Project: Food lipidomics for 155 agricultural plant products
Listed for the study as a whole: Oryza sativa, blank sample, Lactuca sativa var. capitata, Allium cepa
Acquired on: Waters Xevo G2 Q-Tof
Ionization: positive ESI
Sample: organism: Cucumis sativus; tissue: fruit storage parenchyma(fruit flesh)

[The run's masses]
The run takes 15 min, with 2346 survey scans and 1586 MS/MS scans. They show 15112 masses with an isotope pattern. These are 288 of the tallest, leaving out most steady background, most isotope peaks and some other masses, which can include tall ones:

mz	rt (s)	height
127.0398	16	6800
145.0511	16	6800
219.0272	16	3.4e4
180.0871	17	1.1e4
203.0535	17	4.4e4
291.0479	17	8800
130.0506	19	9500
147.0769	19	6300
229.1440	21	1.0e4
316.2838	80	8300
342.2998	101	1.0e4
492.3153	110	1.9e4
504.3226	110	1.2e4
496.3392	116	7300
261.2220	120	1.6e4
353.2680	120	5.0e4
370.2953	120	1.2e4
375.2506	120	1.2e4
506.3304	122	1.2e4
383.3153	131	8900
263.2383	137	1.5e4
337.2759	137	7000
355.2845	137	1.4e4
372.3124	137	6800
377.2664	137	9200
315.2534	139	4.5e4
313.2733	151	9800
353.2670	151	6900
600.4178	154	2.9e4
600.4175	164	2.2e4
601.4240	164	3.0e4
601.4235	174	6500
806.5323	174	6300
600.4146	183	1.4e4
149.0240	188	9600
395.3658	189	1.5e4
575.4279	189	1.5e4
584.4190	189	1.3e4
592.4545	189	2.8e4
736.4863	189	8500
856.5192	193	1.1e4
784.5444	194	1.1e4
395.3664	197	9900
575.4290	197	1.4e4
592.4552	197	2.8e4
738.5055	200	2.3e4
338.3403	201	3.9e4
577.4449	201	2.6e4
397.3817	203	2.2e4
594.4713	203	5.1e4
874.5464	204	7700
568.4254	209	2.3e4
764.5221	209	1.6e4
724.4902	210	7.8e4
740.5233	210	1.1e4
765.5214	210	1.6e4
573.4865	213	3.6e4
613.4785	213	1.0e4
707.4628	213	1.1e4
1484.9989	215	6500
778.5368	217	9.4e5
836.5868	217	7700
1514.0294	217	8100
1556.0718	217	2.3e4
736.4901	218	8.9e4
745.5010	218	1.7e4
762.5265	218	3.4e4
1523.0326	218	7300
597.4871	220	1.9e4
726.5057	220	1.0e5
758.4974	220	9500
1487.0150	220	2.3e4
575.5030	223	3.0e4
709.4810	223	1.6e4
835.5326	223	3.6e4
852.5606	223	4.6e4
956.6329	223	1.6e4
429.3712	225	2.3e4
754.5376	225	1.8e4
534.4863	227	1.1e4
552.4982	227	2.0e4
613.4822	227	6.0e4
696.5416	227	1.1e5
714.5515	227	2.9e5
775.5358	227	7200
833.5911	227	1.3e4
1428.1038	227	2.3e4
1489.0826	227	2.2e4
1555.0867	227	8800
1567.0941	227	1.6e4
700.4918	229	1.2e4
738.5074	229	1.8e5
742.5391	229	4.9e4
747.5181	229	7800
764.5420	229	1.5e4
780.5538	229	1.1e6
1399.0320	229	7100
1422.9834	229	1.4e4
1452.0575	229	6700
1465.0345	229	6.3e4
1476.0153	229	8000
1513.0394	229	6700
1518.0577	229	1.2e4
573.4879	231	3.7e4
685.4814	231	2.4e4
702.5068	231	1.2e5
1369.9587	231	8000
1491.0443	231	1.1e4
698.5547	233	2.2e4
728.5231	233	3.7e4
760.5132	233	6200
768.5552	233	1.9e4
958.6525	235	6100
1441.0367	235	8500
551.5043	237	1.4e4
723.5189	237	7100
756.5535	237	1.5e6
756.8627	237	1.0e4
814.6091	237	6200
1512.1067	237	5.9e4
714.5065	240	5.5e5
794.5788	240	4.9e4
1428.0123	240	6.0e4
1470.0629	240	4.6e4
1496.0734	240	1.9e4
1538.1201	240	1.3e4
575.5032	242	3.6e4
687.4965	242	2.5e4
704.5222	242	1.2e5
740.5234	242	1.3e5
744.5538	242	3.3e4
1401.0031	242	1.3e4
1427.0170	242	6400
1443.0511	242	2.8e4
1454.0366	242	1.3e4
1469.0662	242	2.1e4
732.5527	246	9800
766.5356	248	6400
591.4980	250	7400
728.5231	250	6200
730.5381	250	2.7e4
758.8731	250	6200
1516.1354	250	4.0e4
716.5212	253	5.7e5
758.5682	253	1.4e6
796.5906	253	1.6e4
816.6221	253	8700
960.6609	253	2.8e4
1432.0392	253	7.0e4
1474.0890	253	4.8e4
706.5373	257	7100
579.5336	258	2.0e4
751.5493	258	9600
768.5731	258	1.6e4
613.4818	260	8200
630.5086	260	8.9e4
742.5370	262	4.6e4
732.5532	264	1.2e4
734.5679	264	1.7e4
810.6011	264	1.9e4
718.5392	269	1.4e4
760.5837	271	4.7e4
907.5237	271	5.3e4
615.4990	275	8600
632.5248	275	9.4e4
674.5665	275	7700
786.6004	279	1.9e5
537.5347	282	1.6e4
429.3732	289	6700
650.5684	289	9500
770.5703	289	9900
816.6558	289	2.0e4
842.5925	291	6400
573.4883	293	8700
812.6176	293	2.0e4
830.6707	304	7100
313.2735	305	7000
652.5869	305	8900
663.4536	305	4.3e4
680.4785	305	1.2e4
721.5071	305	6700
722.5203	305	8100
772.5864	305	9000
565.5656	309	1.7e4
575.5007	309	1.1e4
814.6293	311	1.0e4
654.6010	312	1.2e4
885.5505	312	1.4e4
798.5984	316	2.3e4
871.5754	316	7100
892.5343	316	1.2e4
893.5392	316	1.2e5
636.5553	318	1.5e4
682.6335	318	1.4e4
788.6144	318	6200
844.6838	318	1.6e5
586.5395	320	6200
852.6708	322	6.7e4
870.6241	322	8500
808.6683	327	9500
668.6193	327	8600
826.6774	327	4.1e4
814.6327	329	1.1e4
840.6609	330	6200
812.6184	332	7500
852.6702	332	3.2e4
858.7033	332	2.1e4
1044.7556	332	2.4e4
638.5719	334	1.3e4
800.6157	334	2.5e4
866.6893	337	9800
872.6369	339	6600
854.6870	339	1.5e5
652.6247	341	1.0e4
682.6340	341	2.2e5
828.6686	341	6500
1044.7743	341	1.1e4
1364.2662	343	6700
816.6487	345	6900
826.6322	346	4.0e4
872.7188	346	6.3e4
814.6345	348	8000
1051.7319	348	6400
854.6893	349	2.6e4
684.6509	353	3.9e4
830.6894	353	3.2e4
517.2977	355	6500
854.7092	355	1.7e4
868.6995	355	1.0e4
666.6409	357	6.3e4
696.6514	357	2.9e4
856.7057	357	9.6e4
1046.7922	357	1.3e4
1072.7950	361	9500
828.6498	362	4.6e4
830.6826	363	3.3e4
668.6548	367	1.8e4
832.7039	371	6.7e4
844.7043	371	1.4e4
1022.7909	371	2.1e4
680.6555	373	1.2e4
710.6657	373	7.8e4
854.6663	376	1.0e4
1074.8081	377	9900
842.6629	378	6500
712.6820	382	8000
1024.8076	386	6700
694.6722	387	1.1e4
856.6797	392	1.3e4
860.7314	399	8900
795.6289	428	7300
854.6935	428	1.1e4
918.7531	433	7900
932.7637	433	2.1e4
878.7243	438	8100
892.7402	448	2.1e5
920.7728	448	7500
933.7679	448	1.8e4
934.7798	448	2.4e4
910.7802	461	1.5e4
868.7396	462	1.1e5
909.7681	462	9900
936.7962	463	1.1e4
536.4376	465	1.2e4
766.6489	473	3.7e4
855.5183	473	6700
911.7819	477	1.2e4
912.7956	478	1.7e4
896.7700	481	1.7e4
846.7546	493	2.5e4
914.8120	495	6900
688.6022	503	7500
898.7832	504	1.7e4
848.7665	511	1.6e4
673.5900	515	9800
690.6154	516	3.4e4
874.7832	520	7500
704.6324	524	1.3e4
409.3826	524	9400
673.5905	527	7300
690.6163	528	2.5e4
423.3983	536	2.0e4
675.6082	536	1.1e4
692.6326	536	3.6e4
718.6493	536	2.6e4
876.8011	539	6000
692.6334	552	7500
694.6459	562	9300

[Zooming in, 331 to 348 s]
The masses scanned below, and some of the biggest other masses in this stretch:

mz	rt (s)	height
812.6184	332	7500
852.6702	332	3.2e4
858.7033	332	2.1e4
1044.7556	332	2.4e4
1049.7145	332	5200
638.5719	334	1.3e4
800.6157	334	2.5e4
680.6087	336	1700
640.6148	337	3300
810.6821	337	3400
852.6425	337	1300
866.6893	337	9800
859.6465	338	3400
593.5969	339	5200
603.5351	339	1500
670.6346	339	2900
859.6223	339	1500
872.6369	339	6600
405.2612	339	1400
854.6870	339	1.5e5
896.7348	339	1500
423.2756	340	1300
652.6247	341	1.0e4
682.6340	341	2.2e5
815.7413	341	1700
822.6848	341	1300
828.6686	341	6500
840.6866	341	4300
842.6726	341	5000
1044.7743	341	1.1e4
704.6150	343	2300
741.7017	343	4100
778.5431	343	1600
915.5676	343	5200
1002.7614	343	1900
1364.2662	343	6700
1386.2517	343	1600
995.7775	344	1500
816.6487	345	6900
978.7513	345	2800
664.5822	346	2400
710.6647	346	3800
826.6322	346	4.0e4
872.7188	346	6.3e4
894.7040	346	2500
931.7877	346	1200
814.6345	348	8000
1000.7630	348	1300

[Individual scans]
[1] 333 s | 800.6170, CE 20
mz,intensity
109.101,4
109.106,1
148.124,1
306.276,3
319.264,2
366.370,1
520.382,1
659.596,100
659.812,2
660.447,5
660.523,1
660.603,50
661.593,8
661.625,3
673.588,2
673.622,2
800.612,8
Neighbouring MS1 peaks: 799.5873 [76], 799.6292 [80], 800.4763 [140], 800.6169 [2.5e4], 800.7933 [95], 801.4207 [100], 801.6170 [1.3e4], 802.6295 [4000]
Fragments are those of a phosphatidylethanolamine. Mass fits PE 40:2, C45H86NO8P, as [M+H]+.
Fragment ions: 659.596 = C43H79O4+; 660.603 = C39H83NO4P+; 800.612 = C45H87NO8P+ (precursor)

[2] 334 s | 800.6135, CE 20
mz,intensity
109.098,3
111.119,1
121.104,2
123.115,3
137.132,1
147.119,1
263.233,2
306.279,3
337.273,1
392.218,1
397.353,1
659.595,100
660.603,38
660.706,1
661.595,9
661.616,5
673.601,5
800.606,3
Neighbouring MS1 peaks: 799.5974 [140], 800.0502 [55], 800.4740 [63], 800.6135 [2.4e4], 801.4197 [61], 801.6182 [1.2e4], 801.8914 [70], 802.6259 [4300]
Level 3: PE 40:2 | C45H86NO8P | [M+H]+.
Fragment ions: 659.595 = C43H79O4+; 660.603 = C39H83NO4P+; 661.616 = C43H81O4+

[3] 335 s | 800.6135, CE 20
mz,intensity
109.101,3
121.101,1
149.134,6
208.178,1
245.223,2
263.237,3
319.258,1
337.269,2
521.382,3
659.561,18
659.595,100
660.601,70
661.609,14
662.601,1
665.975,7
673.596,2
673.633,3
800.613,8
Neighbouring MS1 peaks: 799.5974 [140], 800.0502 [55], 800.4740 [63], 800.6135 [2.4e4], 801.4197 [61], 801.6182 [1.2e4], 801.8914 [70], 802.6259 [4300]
phosphatidylethanolamine; PE 40:2; C45H86NO8P; [M+H]+.
Fragment ions: 149.134 = C11H17+; 659.561 = C42H75O5+; 659.595 = C43H79O4+; 660.601 = C39H83NO4P+; 800.613 = C45H87NO8P+ (precursor)

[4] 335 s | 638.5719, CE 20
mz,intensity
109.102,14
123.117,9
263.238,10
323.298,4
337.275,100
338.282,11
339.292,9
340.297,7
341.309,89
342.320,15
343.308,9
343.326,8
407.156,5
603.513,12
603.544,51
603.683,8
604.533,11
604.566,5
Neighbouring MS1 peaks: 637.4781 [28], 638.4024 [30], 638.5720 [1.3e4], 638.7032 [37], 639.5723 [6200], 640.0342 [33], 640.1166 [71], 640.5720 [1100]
Ion formula C39H76NO5+; adduct and structure open. Class: Glycerolipids.
Fragment ions: 109.102 = C8H13+; 123.117 = C9H15+; 263.238 = C18H31O+; 337.275 = C21H37O3+; 339.292 = C21H39O3+; 604.533 = C38H70NO4+

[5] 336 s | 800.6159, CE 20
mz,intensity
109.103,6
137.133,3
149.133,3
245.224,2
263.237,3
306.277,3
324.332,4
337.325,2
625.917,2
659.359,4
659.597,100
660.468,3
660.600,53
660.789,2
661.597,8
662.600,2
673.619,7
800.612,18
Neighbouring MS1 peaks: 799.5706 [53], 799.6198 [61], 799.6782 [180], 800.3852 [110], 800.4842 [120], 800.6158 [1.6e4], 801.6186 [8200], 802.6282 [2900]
[M+H]+ of PE 40:2, C45H86NO8P (rule-based lipid annotation).
Fragment ions: 659.597 = C43H79O4+; 660.600 = C39H83NO4P+; 800.612 = C45H87NO8P+ (precursor)

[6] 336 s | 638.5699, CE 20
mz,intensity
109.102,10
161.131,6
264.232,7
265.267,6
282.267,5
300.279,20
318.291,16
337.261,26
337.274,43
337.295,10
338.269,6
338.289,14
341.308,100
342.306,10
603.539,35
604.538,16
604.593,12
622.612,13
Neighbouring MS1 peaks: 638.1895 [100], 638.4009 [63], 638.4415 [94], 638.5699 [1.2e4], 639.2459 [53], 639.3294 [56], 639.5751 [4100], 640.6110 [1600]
Ion formula C39H76NO5+; adduct and structure open.
Fragment ions: 109.102 = C8H13+; 161.131 = C12H17+; 264.232 = C17H30NO+; 337.274 = C21H37O3+; 338.269 = C20H36NO3+; 603.539 = C39H71O4+ (loss of H2O + NH3)

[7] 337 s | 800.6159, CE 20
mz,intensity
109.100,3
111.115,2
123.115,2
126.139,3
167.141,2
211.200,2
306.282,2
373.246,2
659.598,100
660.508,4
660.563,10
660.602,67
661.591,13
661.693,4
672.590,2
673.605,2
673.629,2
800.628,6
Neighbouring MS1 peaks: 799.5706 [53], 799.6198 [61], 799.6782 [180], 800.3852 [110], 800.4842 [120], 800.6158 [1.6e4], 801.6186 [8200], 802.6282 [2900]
[M+H]+ of PE 40:2, C45H86NO8P (rule-based lipid annotation).
Fragment ions: 659.598 = C43H79O4+; 660.602 = C39H83NO4P+

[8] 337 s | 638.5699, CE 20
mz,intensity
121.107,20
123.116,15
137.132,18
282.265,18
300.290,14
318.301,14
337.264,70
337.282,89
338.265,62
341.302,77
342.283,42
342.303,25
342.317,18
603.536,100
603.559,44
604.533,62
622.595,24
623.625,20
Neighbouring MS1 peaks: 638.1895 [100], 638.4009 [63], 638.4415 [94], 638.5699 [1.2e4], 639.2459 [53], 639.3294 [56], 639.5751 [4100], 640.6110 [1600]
Ion formula C39H76NO5+; adduct and structure open.
Fragment ions: 123.116 = C9H15+; 137.132 = C10H17+; 300.290 = C18H38NO2+; 318.301 = C18H40NO3+; 341.302 = C21H41O3+; 342.317 = C24H40N+; 603.536 = C39H71O4+ (loss of H2O + NH3); 604.533 = C38H70NO4+

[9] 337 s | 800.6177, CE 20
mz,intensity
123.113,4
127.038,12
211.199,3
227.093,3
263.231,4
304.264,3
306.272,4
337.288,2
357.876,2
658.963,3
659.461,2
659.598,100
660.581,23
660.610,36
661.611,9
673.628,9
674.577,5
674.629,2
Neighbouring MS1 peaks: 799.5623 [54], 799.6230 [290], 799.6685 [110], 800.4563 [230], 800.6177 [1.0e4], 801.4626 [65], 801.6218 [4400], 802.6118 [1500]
Fragments are those of a phosphatidylethanolamine. Mass fits PE 40:2, C45H86NO8P, as [M+H]+. Only the total of carbons and double bonds is known.
Fragment ions: 127.038 = C6H7O3+; 659.598 = C43H79O4+

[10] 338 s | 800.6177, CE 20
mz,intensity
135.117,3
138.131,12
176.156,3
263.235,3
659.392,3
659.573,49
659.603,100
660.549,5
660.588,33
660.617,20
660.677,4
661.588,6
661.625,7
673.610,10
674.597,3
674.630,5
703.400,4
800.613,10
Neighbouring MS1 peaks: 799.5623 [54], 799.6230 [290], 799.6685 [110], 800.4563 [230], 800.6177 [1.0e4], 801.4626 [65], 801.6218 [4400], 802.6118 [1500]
Lipid: PE 40:2 (C45H86NO8P, [M+H]+).
Fragment ions: 659.573 = C39H80O5P+; 659.603 = C43H79O4+; 800.613 = C45H87NO8P+ (precursor)

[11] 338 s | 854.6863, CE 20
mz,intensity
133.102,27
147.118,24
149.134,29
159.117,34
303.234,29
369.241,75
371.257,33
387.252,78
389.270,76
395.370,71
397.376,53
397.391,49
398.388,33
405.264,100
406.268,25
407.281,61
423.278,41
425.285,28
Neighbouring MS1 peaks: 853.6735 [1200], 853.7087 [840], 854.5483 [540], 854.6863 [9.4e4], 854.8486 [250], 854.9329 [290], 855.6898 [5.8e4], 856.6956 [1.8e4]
Ion formula C53H92NO7+; adduct and structure open. Class: Steroids and steroid derivatives.
Fragment ions: 133.102 = C10H13+; 147.118 = C11H15+; 149.134 = C11H17+; 159.117 = C12H15+; 303.234 = C20H31O2+; 369.241 = C24H33O3+; 371.257 = C24H35O3+; 387.252 = C24H35O4+; 389.270 = C24H37O4+; 395.370 = C29H47+; 405.264 = C24H37O5+; 407.281 = C24H39O5+; 425.285 = C31H37O+

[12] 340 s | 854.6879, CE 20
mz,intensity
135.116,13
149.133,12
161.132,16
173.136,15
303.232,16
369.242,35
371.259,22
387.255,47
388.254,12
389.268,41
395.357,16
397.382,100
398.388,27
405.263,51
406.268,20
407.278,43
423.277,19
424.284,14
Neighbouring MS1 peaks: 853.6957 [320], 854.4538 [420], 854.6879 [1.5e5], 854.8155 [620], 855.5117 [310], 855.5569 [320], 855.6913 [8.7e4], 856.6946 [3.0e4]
[M+NH4]+ of C53H88O7; probably CCC=CCC=CCC=CCCCCCCCC(=O)OCC1OC(OC2CCC3(C)C(=CCC4C3CCC3(C)C(C(C)CCC(CC)C(C)C)CCC43)C2)C(O)C(O)C1O or a near isomer.
Structure candidates for C53H88O7 [M+NH4]+, most likely first: CCC=CCC=CCC=CCCCCCCCC(=O)OCC1OC(OC2CCC3(C)C(=CCC4C3CCC3(C)C(C(C)CCC(CC)C(C)C)CCC43)C2)C(O)C(O)C1O 9%; CCC=CCC=CCC=CCCCCCCCC(=O)OC1C(CO)OC(OC2CCC3(C)C(=CCC4C3CCC3(C)C(C(C)CCC(CC)C(C)C)CCC43)C2)C(O)C1O (in silico) 3%; none of these 88%
Fragment ions: 135.116 = C10H15+; 149.133 = C11H17+; 161.132 = C12H17+; 303.232 = C20H31O2+; 369.242 = C24H33O3+; 371.259 = C24H35O3+; 387.255 = C24H35O4+; 389.268 = C24H37O4+; 397.382 = C29H49+; 405.263 = C24H37O5+; 423.277 = C24H39O6+; 424.284 = C27H38NO3+

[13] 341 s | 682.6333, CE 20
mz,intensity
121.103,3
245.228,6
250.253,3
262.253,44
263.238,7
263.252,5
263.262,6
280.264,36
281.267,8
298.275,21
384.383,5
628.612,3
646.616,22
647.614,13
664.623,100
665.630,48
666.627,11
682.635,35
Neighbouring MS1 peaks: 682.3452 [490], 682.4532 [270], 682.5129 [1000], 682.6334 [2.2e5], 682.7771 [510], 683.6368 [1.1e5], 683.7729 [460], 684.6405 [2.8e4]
Likely formula C42H83NO5 ([M+H]+, ion C42H84NO5+).
Fragment ions: 245.228 = C18H29+; 262.253 = C18H32N+; 263.238 = C18H31O+; 280.264 = C18H34NO+; 298.275 = C18H36NO2+; 384.383 = C24H50NO2+; 646.616 = C42H80NO3+ (loss of 2 H2O); 664.623 = C42H82NO4+ (loss of H2O); 682.635 = C42H84NO5+ (precursor)

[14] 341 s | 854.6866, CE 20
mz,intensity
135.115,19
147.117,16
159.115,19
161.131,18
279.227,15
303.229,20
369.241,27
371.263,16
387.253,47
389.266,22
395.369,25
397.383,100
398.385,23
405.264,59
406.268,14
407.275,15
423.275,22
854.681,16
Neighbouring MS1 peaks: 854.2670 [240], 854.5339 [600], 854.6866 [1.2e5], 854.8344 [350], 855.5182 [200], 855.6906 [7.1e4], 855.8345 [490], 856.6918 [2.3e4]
Likely formula C53H88O7 ([M+NH4]+, ion C53H92NO7+).
Structure candidates for C53H88O7 [M+NH4]+, most likely first: CCC=CCC=CCC=CCCCCCCCC(=O)OCC1OC(OC2CCC3(C)C(=CCC4C3CCC3(C)C(C(C)CCC(CC)C(C)C)CCC43)C2)C(O)C(O)C1O 17%; none of these 83%
Fragment ions: 135.115 = C10H15+; 147.117 = C11H15+; 159.115 = C12H15+; 161.131 = C12H17+; 303.229 = C20H31O2+; 369.241 = C24H33O3+; 387.253 = C24H35O4+; 389.266 = C24H37O4+; 395.369 = C29H47+; 397.383 = C29H49+; 405.264 = C24H37O5+; 407.275 = C31H35+; 423.275 = C24H39O6+; 854.681 = C53H92NO7+ (precursor)

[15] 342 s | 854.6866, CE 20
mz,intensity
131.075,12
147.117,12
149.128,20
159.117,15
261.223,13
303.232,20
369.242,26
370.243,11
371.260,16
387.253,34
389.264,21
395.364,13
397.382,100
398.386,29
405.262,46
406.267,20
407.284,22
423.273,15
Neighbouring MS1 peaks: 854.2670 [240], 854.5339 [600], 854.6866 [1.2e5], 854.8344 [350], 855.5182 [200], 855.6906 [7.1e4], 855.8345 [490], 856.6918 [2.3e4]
Best ion formula, uncertain: C53H92NO7+.
Fragment ions: 147.117 = C11H15+; 159.117 = C12H15+; 261.223 = C18H29O+; 303.232 = C20H31O2+; 369.242 = C24H33O3+; 371.260 = C24H35O3+; 387.253 = C24H35O4+; 389.264 = C24H37O4+; 395.364 = C29H47+; 397.382 = C29H49+; 423.273 = C24H39O6+

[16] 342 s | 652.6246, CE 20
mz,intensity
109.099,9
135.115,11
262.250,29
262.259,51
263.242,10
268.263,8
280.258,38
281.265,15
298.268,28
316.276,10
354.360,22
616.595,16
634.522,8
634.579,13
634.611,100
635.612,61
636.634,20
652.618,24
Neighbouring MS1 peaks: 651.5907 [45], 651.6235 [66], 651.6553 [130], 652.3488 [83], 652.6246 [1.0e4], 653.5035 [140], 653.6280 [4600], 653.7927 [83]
A weak lead: Cer 41:1;O3, C41H81NO4, [M+H]+.

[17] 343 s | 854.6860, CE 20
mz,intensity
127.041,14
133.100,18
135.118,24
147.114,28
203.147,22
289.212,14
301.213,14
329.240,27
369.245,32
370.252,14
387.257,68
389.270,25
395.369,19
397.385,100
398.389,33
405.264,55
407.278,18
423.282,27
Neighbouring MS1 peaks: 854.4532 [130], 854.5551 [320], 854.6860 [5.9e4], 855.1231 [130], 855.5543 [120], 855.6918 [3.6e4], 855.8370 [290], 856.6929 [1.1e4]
Best ion formula, uncertain: C53H92NO7+. A better scan would help confirm this.
Fragment ions: 133.100 = C10H13+; 135.118 = C10H15+; 301.213 = C20H29O2+; 369.245 = C24H33O3+; 370.252 = C27H32N+; 389.270 = C24H37O4+; 395.369 = C29H47+; 397.385 = C29H49+; 405.264 = C24H37O5+; 407.278 = C24H39O5+

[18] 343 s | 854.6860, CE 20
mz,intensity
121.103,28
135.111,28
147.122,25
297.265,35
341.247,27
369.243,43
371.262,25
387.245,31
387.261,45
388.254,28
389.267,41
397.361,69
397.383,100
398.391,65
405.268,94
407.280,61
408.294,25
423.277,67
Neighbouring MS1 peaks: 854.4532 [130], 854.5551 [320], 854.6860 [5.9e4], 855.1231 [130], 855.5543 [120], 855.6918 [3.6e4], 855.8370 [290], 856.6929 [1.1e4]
Best ion formula, uncertain: C53H92NO7+.
Fragment ions: 341.247 = C23H33O2+; 369.243 = C24H33O3+; 389.267 = C24H37O4+; 397.383 = C29H49+; 407.280 = C24H39O5+

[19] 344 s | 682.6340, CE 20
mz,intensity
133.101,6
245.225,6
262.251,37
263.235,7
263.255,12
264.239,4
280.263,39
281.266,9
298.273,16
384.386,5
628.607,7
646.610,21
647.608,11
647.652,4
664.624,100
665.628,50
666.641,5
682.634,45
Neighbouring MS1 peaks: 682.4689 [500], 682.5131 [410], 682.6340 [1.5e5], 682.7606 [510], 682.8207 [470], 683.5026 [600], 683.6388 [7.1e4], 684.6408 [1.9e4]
Likely formula C42H83NO5 ([M+H]+, ion C42H84NO5+). Class: Sphingolipids.
Fragment ions: 133.101 = C10H13+; 245.225 = C18H29+; 262.251 = C18H32N+; 263.235 = C18H31O+; 280.263 = C18H34NO+; 298.273 = C18H36NO2+; 384.386 = C24H50NO2+; 628.607 = C42H78NO2+ (loss of 3 H2O); 646.610 = C42H80NO3+ (loss of 2 H2O); 664.624 = C42H82NO4+ (loss of H2O); 682.634 = C42H84NO5+ (precursor)

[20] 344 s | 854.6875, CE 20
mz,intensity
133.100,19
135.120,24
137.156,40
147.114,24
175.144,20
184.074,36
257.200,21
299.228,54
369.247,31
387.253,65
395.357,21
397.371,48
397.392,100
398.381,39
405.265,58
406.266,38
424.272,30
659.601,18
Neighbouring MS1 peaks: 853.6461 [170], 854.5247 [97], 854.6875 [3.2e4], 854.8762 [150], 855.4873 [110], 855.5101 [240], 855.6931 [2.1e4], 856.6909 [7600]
Formula: undetermined. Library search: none.

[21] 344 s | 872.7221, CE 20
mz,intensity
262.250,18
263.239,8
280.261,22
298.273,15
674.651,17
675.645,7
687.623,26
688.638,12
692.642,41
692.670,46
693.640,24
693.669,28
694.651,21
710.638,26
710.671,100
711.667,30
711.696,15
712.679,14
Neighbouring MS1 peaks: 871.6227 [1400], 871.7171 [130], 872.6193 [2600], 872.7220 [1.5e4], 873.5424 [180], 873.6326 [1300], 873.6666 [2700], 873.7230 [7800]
Likely formula C50H97NO10 ([M+H]+, ion C50H98NO10+). A better scan would help confirm this.
Fragment ions: 262.250 = C18H32N+; 263.239 = C18H31O+; 280.261 = C18H34NO+; 298.273 = C18H36NO2+; 674.651 = C44H84NO3+; 675.645 = C48H83O+; 692.670 = C48H86NO+; 693.640 = C44H85O5+; 693.669 = C45H89O4+; 694.651 = C47H84NO2+; 710.638 = C47H84NO3+; 710.671 = C44H88NO5+; 711.667 = C48H87O3+; 711.696 = C49H91O2+; 712.679 = C44H90NO5+

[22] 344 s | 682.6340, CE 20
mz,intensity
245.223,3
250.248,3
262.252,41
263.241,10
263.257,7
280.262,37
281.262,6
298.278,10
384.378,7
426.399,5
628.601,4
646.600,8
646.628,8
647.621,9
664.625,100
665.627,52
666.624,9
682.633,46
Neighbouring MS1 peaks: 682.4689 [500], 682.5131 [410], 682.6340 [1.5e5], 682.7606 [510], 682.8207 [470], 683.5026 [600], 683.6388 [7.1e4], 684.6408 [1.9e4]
Likely formula C42H83NO5 ([M+H]+, ion C42H84NO5+).
Fragment ions: 262.252 = C18H32N+; 280.262 = C18H34NO+; 426.399 = C26H52NO3+; 628.601 = C42H78NO2+ (loss of 3 H2O); 664.625 = C42H82NO4+ (loss of H2O); 682.633 = C42H84NO5+ (precursor)

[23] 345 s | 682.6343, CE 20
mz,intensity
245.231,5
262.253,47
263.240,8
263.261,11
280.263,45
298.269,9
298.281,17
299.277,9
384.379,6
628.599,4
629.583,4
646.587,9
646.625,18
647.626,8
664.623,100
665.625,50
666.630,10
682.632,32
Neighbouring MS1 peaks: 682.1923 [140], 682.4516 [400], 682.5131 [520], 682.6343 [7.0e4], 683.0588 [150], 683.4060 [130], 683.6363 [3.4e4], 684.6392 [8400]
Likely formula C42H83NO5 ([M+H]+, ion C42H84NO5+). Class: Sphingolipids.
Fragment ions: 262.253 = C18H32N+; 280.263 = C18H34NO+; 628.599 = C42H78NO2+ (loss of 3 H2O); 629.583 = C42H77O3+ (loss of 2 H2O + NH3); 664.623 = C42H82NO4+ (loss of H2O); 682.632 = C42H84NO5+ (precursor)

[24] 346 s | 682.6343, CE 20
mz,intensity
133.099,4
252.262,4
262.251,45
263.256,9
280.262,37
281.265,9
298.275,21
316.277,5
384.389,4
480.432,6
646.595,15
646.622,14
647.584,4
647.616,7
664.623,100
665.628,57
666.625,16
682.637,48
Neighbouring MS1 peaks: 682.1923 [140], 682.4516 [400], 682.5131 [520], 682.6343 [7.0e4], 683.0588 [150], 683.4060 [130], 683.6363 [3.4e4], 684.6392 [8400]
Likely formula C42H83NO5 ([M+H]+, ion C42H84NO5+).
Fragment ions: 262.251 = C18H32N+; 280.262 = C18H34NO+; 298.275 = C18H36NO2+; 664.623 = C42H82NO4+ (loss of H2O); 682.637 = C42H84NO5+ (precursor)

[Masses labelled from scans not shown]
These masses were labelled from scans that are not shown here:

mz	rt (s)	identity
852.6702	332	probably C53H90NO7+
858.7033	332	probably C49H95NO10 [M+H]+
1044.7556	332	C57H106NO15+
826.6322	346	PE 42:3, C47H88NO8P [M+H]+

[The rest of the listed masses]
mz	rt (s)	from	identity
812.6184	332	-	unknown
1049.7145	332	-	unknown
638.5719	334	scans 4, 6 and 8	C39H76NO5+
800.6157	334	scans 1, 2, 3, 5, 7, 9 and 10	PE 40:2, C45H86NO8P [M+H]+
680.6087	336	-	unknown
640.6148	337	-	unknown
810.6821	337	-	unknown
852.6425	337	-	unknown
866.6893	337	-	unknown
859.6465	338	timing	probably [M+Na]+ of the molecule that gives 854.6870 (C53H88O7)
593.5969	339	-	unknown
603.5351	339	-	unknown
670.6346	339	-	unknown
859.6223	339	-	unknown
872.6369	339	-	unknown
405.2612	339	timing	probably an in-source fragment of the molecule that gives 854.6870 (C53H88O7)
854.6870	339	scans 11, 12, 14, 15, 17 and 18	likely CCC=CCC=CCC=CCCCCCCCC(=O)OCC1OC(OC2CCC3(C)C(=CCC4C3CCC3(C)C(C(C)CCC(CC)C(C)C)CCC43)C2)C(O)C(O)C1O or an isomer, C53H88O7 [M+NH4]+
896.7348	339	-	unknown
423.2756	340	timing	probably an in-source fragment of the molecule that gives 854.6870 (C53H88O7)
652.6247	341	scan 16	tentatively Cer 41:1;O3, C41H81NO4 [M+H]+
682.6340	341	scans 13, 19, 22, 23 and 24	probably C42H83NO5 [M+H]+
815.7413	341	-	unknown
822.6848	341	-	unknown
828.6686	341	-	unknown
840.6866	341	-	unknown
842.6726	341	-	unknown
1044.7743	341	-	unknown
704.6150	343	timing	probably [M+Na]+ of the molecule that gives 682.6340 (C42H83NO5)
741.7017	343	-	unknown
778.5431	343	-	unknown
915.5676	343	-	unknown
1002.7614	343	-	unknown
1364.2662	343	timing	probably [2M+H]+ of the molecule that gives 682.6340 (C42H83NO5)
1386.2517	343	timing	probably [2M+Na]+ of the molecule that gives 682.6340 (C42H83NO5)
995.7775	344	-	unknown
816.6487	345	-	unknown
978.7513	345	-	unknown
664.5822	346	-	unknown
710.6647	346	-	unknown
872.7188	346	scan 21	probably C50H97NO10 [M+H]+
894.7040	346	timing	probably [M+Na]+ of the molecule that gives 872.7188 (C50H97NO10)
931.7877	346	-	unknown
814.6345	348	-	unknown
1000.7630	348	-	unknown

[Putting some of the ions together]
- At 339 s, 4 masses probably come from one molecule, likely CCC=CCC=CCC=CCCCCCCCC(=O)OCC1OC(OC2CCC3(C)C(=CCC4C3CCC3(C)C(C(C)CCC(CC)C(C)C)CCC43)C2)C(O)C(O)C1O or an isomer (C53H88O7): 854.6870 [M+NH4]+, 859.6465 [M+Na]+, 405.2612 fragment and 423.2756 fragment.
- At 341 s, 4 masses probably come from one molecule, C42H83NO5: 682.6340 [M+H]+, 704.6150 [M+Na]+, 1364.2662 [2M+H]+ and 1386.2517 [2M+Na]+.
- At 346 s, 2 masses probably come from one molecule, C50H97NO10: 872.7188 [M+H]+ and 894.7040 [M+Na]+.